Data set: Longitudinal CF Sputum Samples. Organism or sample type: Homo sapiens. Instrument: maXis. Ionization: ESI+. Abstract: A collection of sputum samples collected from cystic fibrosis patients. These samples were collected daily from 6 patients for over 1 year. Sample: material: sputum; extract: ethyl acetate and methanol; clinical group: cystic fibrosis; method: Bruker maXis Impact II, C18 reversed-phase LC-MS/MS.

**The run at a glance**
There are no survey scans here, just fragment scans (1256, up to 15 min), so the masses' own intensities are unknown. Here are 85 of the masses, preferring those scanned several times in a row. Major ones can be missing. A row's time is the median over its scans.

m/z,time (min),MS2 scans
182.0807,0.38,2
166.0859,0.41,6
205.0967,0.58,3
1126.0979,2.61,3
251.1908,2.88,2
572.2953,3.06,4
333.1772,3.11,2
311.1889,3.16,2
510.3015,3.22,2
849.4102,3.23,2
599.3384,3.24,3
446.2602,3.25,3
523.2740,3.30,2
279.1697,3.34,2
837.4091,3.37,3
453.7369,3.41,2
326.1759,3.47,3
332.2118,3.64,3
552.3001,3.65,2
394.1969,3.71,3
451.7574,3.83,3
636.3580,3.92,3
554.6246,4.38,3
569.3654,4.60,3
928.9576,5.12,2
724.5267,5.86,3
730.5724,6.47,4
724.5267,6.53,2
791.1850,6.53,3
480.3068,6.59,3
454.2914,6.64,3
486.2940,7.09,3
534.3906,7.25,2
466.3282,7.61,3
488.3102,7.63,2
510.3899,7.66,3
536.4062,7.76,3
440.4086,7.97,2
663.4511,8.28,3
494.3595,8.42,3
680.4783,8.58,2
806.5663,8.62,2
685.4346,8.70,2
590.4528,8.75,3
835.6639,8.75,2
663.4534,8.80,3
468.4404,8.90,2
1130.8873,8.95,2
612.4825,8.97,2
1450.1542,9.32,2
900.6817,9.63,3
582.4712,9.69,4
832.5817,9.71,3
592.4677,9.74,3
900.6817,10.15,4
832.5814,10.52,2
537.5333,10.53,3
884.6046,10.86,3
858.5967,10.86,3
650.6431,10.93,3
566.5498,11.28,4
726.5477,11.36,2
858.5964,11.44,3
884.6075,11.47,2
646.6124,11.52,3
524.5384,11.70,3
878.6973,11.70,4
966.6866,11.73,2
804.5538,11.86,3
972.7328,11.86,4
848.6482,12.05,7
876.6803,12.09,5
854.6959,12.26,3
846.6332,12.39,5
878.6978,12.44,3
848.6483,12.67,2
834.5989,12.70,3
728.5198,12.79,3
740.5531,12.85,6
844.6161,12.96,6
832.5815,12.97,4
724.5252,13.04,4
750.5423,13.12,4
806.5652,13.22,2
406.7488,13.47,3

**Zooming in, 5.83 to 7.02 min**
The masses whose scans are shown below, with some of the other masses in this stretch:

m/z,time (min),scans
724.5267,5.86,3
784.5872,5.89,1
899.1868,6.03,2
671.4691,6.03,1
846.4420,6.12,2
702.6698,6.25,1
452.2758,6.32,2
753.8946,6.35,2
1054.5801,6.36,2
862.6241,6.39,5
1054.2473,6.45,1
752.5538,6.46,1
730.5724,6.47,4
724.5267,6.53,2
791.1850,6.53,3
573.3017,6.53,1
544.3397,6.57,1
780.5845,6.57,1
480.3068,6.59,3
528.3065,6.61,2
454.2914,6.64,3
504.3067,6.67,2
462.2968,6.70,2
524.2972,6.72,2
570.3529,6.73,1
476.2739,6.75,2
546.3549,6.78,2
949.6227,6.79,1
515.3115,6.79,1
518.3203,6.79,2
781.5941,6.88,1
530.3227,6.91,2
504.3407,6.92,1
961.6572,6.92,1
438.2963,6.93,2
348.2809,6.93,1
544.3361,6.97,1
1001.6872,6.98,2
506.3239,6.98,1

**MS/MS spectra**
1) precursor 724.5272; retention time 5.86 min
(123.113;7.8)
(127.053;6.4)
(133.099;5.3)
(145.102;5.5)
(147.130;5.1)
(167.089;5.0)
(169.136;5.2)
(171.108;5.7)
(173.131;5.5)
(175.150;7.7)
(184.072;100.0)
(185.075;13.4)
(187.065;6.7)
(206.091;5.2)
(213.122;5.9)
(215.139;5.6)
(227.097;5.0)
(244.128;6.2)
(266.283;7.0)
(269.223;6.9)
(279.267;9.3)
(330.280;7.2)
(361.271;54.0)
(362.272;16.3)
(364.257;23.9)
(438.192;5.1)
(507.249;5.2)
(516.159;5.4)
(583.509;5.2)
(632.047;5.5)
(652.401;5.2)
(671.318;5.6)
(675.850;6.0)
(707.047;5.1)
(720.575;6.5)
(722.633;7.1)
Ion formula probably C41H75NO7P+.

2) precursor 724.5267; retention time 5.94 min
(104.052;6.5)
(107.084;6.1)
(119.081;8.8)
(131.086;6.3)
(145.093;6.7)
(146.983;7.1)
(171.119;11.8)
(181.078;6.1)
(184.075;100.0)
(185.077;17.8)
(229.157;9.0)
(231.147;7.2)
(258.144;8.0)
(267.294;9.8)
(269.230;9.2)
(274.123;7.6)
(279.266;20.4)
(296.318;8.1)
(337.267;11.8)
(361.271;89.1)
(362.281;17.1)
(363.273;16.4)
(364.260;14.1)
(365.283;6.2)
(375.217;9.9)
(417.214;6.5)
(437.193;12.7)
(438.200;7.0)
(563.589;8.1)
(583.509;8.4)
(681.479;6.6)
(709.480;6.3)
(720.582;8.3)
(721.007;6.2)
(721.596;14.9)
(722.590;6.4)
The ion is C41H75NO7P+.

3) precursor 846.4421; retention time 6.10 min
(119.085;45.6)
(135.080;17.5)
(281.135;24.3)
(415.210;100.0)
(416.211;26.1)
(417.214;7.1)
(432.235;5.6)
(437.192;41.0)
Small ions: 135.080 C9H11O+, 119.085 C9H11+.

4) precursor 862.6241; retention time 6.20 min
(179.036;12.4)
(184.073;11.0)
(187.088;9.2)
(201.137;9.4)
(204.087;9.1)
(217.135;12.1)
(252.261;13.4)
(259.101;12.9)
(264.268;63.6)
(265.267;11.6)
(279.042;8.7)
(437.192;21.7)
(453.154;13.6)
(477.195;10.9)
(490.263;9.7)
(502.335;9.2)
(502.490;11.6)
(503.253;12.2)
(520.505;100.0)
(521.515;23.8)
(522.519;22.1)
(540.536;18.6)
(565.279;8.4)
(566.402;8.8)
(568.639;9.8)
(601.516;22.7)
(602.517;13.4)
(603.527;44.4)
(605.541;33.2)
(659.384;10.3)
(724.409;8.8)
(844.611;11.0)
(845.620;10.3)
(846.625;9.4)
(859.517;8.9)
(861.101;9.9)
The ion is C46H88NO13+.

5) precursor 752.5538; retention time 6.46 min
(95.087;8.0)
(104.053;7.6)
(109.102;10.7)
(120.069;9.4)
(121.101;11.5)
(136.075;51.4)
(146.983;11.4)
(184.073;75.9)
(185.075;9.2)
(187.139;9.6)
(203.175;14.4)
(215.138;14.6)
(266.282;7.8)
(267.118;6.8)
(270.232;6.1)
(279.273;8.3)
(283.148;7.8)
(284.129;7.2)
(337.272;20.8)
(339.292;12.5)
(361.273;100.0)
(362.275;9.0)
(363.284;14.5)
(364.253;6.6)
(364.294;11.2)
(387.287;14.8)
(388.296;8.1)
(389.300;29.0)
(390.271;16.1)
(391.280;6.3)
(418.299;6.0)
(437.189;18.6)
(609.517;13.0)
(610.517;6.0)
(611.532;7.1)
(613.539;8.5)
Ion formula probably C41H80NNaO7P+. Confidence 0.58.
Peak assignments: 391.280 = C22H40NaO4+; 389.300 = C23H42NaO3+; 387.287 = C25H39O3+; 361.273 = C23H37O3+; 339.292 = C24H37N+•; 337.272 = C21H37O3+; 136.075 = C8H10NO+; 121.101 = C9H13+

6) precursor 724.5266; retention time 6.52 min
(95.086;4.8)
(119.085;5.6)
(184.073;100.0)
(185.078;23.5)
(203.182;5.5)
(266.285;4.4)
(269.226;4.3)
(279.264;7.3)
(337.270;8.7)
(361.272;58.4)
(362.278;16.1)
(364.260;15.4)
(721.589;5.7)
The ion is C41H75NO7P+. Confidence 0.97. Class: Glycerophospholipids. A better scan would help confirm this.
Peak assignments: 364.260 = C18H39NO4P+; 361.272 = C23H37O3+; 269.226 = C20H29+; 119.085 = C9H11+; 95.086 = C7H11+

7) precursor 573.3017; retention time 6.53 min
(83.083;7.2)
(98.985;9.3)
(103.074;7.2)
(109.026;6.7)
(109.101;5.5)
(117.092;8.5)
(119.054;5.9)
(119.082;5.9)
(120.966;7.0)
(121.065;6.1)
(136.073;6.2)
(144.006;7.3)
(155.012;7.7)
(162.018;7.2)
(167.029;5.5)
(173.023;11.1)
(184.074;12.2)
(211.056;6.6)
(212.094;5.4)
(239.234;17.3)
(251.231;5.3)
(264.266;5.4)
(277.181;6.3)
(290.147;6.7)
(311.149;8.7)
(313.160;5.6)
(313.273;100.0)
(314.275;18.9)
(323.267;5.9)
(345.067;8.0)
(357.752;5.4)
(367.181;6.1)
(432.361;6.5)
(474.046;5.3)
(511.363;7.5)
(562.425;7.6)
Tentatively the lipid LPI 16:0 (C25H49O12P, [M+H]+). This spectrum alone may not be enough to confirm it. Confidence 0.54.
Peak assignments: 313.273 = C19H37O3+; 121.065 = C8H9O+; 109.101 = C8H13+; 103.074 = C5H11O2+

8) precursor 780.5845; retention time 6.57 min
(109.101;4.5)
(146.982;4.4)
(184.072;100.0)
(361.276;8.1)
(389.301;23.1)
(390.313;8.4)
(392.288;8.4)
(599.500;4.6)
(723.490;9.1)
Ion formula probably C45H83NO7P+. A better scan would help confirm this. Confidence 0.84.
Peak assignments: 599.500 = C39H67O4+; 109.101 = C8H13+

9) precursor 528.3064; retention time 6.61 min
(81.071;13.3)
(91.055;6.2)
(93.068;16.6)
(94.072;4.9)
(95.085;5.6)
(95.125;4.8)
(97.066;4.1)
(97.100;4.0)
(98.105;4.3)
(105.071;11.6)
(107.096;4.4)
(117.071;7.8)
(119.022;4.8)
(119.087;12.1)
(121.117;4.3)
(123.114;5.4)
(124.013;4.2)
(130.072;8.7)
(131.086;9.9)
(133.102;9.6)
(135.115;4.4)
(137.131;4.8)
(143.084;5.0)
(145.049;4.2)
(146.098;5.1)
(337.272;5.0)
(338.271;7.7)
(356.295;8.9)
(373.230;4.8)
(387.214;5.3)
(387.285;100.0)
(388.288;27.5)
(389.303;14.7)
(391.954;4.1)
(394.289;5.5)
The ion is C27H47NO7P+.

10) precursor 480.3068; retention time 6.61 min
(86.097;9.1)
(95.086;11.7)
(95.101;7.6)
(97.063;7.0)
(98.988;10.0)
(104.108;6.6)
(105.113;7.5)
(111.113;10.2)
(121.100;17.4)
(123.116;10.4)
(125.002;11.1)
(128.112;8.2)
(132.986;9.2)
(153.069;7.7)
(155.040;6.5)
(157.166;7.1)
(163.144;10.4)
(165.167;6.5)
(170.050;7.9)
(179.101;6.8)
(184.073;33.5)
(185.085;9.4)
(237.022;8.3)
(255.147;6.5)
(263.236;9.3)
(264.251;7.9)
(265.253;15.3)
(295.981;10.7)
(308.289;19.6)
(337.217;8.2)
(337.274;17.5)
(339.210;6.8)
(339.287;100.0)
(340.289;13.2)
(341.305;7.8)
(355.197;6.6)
The ion is C23H47NO7P+.

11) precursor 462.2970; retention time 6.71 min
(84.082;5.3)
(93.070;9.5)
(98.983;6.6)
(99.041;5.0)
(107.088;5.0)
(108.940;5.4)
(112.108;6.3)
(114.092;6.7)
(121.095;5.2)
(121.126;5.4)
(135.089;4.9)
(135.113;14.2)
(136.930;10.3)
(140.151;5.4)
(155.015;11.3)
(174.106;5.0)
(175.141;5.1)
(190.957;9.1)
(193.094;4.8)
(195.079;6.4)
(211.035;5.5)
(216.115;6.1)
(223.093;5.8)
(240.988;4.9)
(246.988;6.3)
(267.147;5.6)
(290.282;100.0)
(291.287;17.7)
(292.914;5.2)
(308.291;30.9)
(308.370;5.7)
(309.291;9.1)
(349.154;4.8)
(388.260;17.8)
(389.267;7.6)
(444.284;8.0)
Ion formula probably C23H45NO6P+.

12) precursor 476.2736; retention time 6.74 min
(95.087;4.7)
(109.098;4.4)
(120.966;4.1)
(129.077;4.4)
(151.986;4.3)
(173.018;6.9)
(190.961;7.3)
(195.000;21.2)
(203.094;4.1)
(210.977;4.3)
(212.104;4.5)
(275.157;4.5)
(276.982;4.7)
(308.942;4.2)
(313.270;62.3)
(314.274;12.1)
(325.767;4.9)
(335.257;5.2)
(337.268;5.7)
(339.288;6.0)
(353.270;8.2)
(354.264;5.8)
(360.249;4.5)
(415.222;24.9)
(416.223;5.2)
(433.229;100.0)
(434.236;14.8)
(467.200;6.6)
The ion is C21H44NNaO7P+. A better scan would help confirm this.

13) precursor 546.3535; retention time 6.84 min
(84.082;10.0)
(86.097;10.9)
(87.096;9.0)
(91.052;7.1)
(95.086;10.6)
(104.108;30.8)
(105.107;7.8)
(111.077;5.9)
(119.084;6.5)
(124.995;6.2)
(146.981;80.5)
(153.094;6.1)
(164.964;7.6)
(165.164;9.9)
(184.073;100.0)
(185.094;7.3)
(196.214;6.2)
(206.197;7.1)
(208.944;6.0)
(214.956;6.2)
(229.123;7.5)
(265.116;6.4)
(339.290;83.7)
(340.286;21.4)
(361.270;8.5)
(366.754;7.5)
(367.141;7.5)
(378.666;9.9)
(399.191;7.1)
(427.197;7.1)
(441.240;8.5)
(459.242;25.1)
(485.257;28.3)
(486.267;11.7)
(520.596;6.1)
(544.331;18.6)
Likely formula C28H52NO7P ([M+H]+, ion C28H53NO7P+).

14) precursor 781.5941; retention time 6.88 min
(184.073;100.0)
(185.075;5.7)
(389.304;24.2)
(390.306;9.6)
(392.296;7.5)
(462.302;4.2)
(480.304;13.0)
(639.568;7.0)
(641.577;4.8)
Ion formula probably C45H83NO7P+.

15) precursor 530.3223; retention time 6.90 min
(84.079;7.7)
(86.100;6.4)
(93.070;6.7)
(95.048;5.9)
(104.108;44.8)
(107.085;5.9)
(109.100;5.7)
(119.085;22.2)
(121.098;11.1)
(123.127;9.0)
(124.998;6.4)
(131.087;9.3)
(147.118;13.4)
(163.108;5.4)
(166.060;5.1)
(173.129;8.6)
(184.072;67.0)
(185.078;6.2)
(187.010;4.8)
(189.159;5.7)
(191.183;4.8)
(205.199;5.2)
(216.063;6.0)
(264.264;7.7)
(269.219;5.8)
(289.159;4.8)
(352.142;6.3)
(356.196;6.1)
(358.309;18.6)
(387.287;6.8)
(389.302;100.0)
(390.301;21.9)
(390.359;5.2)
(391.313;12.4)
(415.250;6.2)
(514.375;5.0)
The ion is C27H49NO7P+.

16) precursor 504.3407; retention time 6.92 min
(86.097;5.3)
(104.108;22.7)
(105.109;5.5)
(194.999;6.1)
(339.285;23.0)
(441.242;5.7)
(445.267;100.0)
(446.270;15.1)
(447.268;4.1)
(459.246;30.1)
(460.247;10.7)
Tentatively the lipid LPC O-16:0 (C24H52NO6P, [M+Na]+).

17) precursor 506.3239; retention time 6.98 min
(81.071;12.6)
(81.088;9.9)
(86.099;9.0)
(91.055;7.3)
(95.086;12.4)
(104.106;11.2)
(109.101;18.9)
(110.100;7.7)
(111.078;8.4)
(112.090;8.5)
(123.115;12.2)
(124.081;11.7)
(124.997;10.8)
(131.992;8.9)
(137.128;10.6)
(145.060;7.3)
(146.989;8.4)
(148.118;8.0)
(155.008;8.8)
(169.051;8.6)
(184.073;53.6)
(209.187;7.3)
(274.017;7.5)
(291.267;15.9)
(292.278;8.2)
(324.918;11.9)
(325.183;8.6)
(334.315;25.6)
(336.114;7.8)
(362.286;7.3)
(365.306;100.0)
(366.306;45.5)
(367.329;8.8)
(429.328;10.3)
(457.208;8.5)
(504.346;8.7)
The ion is C25H49NO7P+. A better scan would help confirm this.

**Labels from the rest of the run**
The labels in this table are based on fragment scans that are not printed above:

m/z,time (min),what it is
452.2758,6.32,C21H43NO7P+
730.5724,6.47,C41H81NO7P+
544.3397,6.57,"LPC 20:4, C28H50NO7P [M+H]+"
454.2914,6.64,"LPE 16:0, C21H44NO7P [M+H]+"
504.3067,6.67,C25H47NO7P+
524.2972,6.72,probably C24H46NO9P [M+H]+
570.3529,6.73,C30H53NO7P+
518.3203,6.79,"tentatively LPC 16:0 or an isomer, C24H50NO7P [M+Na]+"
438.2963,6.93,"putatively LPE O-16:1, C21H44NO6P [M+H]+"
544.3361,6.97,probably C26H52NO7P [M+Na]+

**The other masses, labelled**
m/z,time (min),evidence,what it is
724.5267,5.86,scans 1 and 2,tentatively C41H75NO7P+
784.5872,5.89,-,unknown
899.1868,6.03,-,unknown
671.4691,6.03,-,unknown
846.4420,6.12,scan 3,unknown
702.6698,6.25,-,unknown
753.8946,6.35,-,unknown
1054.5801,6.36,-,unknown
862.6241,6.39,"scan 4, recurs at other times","probably C46H88NO13+ (perhaps background, or a peak's tail)"
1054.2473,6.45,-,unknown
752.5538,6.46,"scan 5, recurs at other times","tentatively C41H80NNaO7P+ (perhaps background, or a peak's tail)"
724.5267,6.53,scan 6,probably C41H75NO7P+
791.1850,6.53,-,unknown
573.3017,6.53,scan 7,"tentatively LPI 16:0, C25H49O12P [M+H]+"
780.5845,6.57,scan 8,tentatively C45H83NO7P+
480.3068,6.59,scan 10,probably C23H47NO7P+
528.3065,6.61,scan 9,probably C27H47NO7P+
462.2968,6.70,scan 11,tentatively C23H45NO6P+
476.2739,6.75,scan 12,probably C21H44NNaO7P+
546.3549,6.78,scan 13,probably C28H52NO7P [M+H]+
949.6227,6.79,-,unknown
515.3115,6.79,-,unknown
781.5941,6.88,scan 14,perhaps an isotope peak of C45H83NO7P+
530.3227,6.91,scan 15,probably C27H49NO7P+
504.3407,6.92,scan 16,"tentatively LPC O-16:0, C24H52NO6P [M+Na]+"
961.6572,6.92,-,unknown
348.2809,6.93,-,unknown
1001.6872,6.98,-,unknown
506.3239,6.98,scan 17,probably C25H49NO7P+